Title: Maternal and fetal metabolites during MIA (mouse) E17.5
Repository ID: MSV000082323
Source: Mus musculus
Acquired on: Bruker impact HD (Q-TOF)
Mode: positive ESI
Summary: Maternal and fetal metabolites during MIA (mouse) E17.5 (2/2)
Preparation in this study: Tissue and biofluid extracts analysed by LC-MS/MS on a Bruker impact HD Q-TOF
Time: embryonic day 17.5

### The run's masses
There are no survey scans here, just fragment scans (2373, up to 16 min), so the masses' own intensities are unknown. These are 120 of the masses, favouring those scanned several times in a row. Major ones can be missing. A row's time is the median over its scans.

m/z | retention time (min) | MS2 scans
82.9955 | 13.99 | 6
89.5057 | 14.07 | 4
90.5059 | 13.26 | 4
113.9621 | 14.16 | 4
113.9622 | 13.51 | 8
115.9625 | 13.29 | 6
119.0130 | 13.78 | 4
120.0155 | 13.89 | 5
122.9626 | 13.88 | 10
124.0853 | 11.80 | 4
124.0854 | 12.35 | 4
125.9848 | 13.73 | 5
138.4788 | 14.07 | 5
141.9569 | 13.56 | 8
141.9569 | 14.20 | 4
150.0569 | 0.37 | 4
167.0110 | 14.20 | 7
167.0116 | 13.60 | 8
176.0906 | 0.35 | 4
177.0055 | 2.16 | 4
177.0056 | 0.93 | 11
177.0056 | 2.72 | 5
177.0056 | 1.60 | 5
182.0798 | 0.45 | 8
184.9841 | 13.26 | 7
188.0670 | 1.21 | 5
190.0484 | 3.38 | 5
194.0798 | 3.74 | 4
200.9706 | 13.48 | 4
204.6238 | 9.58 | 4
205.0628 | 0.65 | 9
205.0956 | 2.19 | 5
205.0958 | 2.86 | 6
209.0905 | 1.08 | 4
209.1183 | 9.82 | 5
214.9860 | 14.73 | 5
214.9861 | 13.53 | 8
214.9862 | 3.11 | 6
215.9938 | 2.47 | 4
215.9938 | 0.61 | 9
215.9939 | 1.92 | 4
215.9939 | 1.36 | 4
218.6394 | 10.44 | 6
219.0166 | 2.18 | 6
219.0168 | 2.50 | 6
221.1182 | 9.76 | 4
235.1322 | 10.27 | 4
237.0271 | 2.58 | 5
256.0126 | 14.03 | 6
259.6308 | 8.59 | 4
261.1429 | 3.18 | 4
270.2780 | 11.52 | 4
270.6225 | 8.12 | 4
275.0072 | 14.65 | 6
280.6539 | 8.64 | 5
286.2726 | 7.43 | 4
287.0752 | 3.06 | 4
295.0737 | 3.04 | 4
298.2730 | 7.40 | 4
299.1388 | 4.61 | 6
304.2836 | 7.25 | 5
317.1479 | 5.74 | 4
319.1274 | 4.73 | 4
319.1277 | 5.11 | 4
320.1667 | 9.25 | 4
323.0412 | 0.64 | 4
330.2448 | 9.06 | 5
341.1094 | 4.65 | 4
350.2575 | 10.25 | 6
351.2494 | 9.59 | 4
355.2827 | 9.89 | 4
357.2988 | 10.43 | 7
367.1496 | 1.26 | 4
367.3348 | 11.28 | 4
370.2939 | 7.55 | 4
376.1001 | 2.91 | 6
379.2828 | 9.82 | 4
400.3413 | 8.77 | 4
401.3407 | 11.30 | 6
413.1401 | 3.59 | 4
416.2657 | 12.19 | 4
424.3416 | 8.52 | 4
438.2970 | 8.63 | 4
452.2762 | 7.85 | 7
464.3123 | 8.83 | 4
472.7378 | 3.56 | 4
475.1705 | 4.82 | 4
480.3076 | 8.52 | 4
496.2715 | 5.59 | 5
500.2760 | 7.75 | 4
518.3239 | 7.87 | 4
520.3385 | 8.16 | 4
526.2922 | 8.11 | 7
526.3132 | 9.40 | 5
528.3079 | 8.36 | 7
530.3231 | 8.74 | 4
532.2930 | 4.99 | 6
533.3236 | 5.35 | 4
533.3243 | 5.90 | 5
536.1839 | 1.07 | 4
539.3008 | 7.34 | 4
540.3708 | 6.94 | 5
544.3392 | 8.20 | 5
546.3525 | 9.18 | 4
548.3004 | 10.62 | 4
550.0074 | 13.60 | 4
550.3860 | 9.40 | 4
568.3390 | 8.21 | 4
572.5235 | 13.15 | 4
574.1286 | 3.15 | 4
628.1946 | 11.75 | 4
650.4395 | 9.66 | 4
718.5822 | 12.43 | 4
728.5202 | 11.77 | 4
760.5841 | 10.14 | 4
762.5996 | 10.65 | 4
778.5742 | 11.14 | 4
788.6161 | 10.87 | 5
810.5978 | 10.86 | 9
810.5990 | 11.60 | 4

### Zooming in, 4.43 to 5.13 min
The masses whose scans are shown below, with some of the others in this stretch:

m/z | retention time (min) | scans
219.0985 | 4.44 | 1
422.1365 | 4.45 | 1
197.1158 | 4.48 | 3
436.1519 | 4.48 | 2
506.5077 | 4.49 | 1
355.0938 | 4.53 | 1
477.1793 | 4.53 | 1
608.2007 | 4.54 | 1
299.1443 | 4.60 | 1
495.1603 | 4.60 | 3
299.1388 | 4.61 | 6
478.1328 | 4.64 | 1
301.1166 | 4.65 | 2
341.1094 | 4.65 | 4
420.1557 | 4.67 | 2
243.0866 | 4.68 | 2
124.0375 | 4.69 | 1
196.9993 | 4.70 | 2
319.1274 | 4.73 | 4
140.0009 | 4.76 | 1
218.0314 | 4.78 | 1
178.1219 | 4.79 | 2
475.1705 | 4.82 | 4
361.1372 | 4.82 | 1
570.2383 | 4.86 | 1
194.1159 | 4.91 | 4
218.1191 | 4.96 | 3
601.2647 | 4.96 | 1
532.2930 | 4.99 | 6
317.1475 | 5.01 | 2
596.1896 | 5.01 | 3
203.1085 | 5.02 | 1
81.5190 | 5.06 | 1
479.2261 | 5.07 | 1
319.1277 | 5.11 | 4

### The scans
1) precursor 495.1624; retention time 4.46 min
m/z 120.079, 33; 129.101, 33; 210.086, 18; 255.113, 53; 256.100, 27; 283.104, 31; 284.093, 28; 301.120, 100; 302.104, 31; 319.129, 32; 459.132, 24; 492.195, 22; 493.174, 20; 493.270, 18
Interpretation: Mass differences fit C6H8O6 to 319.129.

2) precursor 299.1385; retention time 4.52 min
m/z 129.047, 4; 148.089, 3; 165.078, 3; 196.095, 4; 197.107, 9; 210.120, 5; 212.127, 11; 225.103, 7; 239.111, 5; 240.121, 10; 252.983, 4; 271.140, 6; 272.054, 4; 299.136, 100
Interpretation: C17H19N2O3+; most likely C17H18N2O3 as [M+H]+. No structure assigned.

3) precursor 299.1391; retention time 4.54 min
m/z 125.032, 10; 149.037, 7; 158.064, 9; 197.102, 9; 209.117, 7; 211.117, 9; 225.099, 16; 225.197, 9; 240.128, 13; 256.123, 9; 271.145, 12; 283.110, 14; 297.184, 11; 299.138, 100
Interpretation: Tentative composition C17H19N2O3+. A better scan would help confirm this.

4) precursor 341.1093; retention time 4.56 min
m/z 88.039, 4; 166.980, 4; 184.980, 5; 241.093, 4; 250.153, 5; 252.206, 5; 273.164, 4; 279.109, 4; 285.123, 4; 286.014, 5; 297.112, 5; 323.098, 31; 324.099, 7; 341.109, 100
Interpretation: The ion is C16H18N2NaO5+. Another ion of the same compound would help confirm this.

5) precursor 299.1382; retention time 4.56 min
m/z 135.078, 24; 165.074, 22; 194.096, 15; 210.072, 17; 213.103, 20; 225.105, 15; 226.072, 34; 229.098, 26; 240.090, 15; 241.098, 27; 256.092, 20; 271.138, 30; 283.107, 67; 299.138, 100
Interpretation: C17H19N2O3+; most likely C17H18N2O3 as [M+H]+. No structure assigned.

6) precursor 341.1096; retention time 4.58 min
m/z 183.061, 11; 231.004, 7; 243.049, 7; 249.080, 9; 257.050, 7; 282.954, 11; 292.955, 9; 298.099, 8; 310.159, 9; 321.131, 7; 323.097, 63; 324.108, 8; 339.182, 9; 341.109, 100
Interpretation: C16H18N2NaO5+; most likely C16H18N2O5 as [M+Na]+. No structure assigned. Another ion of the same compound would help confirm this. Estimated probability 0.80.
Fragment ions:
- 341.109 C16H18N2NaO5+ precursor
- 324.108 C16H17N2NaO4+•
- 323.097 C16H16N2NaO4+
- 257.050 C11H10N2NaO4+
- 183.061 C7H12NaO4+

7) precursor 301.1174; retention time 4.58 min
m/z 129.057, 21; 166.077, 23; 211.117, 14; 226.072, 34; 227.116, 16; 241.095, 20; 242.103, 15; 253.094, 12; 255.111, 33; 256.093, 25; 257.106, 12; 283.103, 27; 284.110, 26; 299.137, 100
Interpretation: C16H17N2O4+; most likely C16H16N2O4 as [M+H]+. No structure assigned. Estimated probability 0.77.
Fragment ions:
- 256.093 C15H14NO3+
- 255.111 C15H15N2O2+
- 253.094 C15H13N2O2+
- 242.103 C14H14N2O2+•
- 241.095 C14H13N2O2+
- 227.116 C14H15N2O+
- 226.072 C13H10N2O2+•
- 166.077 C13H10+•
- 129.057 C9H7N+•

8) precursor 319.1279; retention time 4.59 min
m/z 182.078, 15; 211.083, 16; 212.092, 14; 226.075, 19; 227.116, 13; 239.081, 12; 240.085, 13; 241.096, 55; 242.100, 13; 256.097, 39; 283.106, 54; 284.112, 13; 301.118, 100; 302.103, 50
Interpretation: Comes out with scan 6, and together they fit one molecule, C16H18N2O5, as [M+Na]+ there and [M+H]+ here. So this ion is probably C16H19N2O5+.

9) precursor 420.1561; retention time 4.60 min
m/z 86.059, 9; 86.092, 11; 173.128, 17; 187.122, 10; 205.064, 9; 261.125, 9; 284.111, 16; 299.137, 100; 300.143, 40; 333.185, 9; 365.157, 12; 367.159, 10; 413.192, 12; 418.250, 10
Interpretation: Tentative composition C20H26N3O5S+. A better scan would help confirm this. Estimated probability 0.76.
Fragment ions:
- 299.137 C17H19N2O3+
- 284.111 C16H16N2O3+•
- 205.064 C15H9O+
- 187.122 C12H15N2+
- 173.128 C8H17N2O2+
- 86.059 C4H8NO+

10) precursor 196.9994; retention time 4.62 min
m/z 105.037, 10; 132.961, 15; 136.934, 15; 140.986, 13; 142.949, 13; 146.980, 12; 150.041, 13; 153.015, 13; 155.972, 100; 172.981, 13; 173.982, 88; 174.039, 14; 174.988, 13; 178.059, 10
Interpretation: Likely inorganic or metal-containing ion. Estimated probability 0.80.

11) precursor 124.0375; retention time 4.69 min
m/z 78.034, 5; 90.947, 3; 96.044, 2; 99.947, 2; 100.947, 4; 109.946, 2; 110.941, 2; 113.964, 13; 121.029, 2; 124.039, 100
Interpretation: C6H6NO2+; most likely C6H5NO2 as [M+H]+. No structure assigned.

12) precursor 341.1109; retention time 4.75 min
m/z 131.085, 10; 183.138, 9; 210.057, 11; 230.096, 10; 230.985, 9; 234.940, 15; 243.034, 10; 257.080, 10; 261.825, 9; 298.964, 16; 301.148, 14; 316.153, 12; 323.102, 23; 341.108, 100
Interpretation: The ion is C16H18N2NaO5+. Another ion of the same compound would help confirm this.

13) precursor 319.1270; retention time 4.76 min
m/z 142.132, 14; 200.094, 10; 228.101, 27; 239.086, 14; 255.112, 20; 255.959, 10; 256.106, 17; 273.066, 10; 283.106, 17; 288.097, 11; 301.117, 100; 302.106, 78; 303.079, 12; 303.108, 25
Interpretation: Comes out with scan 6, and together they fit one molecule, C16H18N2O5, as [M+Na]+ there and [M+H]+ here. So this ion is probably C16H19N2O5+.

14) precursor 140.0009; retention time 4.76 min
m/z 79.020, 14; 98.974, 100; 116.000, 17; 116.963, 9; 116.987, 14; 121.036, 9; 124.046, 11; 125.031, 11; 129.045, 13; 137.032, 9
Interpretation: Candidate ion formulas, none certain: C5H3ClN3+, score 0.28.

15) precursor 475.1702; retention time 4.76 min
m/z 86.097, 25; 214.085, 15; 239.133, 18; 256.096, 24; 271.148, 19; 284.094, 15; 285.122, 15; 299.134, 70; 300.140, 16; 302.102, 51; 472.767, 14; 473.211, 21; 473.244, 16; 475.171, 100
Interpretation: Low-mass fragments fit 86.097 C5H12N+. Commonly read as 86.097 (leucine or isoleucine immonium), though other structures fit.

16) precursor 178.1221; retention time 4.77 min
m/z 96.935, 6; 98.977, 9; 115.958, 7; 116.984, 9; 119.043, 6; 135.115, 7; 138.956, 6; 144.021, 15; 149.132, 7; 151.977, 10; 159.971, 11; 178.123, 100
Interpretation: Tentative composition C11H16NO+.

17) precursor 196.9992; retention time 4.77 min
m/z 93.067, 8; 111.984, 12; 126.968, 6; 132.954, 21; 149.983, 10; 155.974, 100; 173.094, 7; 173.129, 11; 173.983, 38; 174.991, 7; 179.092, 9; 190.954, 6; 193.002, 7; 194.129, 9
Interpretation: Likely inorganic or metal-containing ion. A better scan would help confirm this. Estimated probability 0.75.

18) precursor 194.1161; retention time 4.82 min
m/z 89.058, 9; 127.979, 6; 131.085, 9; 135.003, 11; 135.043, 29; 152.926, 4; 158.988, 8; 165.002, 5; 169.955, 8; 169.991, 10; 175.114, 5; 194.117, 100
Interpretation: Tentative composition C11H16NO2+. A better scan would help confirm this.

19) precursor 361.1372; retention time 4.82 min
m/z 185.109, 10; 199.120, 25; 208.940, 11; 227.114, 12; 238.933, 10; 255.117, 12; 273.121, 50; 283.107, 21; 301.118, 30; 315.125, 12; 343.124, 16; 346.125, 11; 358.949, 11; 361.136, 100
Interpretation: Tentative composition C18H21N2O6+.

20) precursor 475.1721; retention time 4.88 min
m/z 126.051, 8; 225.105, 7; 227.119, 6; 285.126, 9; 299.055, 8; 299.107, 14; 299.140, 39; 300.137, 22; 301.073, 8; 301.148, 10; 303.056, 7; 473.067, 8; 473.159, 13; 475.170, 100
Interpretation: Mass differences fit C6H8O6 to 299.140.

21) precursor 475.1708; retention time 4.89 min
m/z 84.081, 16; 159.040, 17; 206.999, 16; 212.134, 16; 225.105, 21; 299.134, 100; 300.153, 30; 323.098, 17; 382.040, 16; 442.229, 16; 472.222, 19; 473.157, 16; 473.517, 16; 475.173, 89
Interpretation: Low-mass fragments fit 84.081 C5H10N+. Commonly read as 84.081 (lysine or pipecolate immonium), though other structures fit.

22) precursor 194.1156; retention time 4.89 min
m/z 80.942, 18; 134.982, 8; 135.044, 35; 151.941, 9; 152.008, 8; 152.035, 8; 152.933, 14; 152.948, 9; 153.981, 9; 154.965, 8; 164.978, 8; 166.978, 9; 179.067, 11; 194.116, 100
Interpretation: Tentative composition C11H16NO2+. A better scan would help confirm this.

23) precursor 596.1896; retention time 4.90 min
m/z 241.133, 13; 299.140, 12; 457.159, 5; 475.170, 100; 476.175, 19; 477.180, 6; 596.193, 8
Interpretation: Tentative composition C22H35N7NaO7S2+. Estimated probability 0.53.

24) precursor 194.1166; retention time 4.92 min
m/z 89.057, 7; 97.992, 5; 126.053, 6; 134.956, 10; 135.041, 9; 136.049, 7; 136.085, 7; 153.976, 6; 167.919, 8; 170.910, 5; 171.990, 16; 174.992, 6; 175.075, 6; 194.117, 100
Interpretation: Tentative composition C11H16NO2+.

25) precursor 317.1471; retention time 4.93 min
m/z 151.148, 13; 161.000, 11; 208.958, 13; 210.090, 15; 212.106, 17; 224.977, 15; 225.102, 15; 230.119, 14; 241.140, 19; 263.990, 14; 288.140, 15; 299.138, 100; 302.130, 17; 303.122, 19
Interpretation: Tentative composition C17H21N2O4+. A better scan would help confirm this.

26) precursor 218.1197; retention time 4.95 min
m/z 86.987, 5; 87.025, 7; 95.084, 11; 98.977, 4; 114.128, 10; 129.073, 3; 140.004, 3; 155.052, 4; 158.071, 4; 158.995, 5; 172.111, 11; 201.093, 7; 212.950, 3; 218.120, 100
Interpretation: Tentative composition C10H20NO2S+.

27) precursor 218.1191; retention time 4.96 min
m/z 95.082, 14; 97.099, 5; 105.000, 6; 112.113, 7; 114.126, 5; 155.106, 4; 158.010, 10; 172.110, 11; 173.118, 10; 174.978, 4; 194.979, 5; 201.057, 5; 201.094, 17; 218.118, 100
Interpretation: Tentative composition C10H20NO2S+. This spectrum alone may not be enough to confirm it.

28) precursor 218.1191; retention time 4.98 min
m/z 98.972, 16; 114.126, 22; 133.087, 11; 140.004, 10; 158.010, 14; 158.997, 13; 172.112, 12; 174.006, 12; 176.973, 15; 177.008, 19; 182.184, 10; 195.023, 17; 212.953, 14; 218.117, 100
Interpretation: Mass differences fit CH2O2 to 172.112. Low-mass fragments fit 172.112 C12H14N+, 114.126 C7H16N+.

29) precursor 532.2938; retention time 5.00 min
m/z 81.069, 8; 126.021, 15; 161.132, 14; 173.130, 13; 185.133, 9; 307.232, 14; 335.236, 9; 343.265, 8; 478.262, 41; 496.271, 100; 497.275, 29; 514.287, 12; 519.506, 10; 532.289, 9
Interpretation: Tentative composition C26H46NO8S+. Estimated probability 0.80.
Fragment ions:
- 532.289 C26H46NO8S+ precursor
- 496.271 C26H42NO6S+
- 343.265 C20H39O2S+
- 173.130 C13H17+
- 161.132 C12H17+
- 126.021 C2H8NO3S+
- 81.069 C6H9+
Candidates for C26H45NO8S [M+H]+, with the chance of each:
- CCC12CCC(O)CC1C(O)C(O)C1C3CCC(C(C)CCC(=O)NCCS(=O)(=O)O)C3C(O)CC12 (7%)
- CC(CC(O)C(=O)NCCS(=O)(=O)O)C1CC(O)C2C3C(O)CC4CC(O)CCC4(C)C3CCC12C (6%)
- CC(CCC(=O)NCCS(=O)(=O)O)C1CCC2C3C(O)CC4C(O)C(O)CCC4(C)C3CC(O)C12C (5%)
- none of these (82%)

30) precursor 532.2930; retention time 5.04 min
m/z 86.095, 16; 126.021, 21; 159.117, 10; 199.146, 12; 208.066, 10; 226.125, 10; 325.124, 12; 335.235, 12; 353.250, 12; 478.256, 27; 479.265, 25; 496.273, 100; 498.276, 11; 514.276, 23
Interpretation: C26H46NO8S+; most likely C26H45NO8S as [M+H]+. No structure assigned. Estimated probability 0.93. Class: Steroids and steroid derivatives.
Fragment ions:
- 514.276 C26H44NO7S+
- 479.265 C23H43O8S+
- 325.124 C16H21O7+
- 226.125 C12H20NOS+
- 199.146 C15H19+
- 159.117 C12H15+
- 126.021 C2H8NO3S+
- 86.095 C5H12N+
Candidates for C26H45NO8S [M+H]+, with the chance of each:
- CC(CCC(=O)NCCS(=O)(=O)O)C1CCC2(O)C3C(O)CC4CC(O)CC(O)C4(C)C3CCC12C (9%)
- CC(CCC(=O)NCCS(=O)(=O)O)C1CCC2C3C(O)CC4C(O)C(O)CCC4(C)C3CC(O)C12C (5%)
- CCC12CCC(O)CC1C(O)C(O)C1C3CCC(C(C)CCC(=O)NCCS(=O)(=O)O)C3C(O)CC12 (4%)
- CC(CC(O)C(=O)NCCS(=O)(=O)O)C1CC(O)C2C3C(O)CC4CC(O)CCC4(C)C3CCC12C (4%)
- none of these (78%)

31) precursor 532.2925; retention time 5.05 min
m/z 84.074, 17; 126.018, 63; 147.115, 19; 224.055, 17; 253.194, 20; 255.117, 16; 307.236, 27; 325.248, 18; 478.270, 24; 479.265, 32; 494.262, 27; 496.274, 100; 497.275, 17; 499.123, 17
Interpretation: Tentative composition C26H46NO8S+.

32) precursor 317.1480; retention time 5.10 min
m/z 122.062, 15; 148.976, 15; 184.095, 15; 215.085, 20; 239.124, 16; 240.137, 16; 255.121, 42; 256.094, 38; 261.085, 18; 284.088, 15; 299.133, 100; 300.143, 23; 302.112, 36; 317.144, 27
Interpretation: Tentative composition C17H21N2O4+.

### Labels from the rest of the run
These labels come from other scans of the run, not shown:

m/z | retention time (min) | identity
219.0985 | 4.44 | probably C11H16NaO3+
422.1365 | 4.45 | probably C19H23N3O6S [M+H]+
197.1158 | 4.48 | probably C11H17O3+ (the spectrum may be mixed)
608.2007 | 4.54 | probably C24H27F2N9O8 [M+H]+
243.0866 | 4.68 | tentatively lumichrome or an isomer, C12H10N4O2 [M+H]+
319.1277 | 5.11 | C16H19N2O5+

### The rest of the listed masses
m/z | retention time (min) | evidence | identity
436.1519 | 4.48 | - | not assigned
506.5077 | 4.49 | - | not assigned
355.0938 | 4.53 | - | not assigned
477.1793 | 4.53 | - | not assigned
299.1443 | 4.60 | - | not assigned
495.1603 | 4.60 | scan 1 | not assigned
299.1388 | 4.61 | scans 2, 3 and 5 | probably C17H18N2O3 [M+H]+
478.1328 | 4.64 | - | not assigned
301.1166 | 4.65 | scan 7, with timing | probably [M+H-H2O]+ of the molecule that gives 319.1274 (C16H18N2O5)
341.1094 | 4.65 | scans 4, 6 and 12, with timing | probably [M+Na]+ of the molecule that gives 319.1274 (C16H18N2O5)
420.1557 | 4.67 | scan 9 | tentatively C20H26N3O5S+
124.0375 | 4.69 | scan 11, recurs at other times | probably C6H5NO2 [M+H]+ (perhaps background, or a peak's tail)
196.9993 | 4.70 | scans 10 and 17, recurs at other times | probably an inorganic or metal-containing ion (perhaps background, or a peak's tail)
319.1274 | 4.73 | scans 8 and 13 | probably C16H18N2O5 [M+H]+
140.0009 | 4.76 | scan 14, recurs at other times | not assigned (perhaps background, or a peak's tail)
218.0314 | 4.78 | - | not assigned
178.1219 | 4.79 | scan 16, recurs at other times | tentatively C11H16NO+ (perhaps background, or a peak's tail)
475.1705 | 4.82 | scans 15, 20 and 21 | not assigned
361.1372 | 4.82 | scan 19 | tentatively C18H21N2O6+
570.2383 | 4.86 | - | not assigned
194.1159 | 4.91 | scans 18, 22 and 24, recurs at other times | tentatively C11H16NO2+ (perhaps background, or a peak's tail)
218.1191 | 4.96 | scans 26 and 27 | tentatively C10H20NO2S+
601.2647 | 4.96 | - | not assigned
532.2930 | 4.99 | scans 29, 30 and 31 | probably C26H45NO8S [M+H]+
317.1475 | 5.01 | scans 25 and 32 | tentatively C17H21N2O4+
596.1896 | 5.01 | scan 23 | tentatively C22H35N7NaO7S2+
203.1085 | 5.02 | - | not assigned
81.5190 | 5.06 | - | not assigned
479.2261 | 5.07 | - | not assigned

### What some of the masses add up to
- At 4.73 min, 3 masses probably come from one molecule, C16H18N2O5: 319.1274 [M+H]+, 341.1094 [M+Na]+ and 301.1166 [M+H-H2O]+.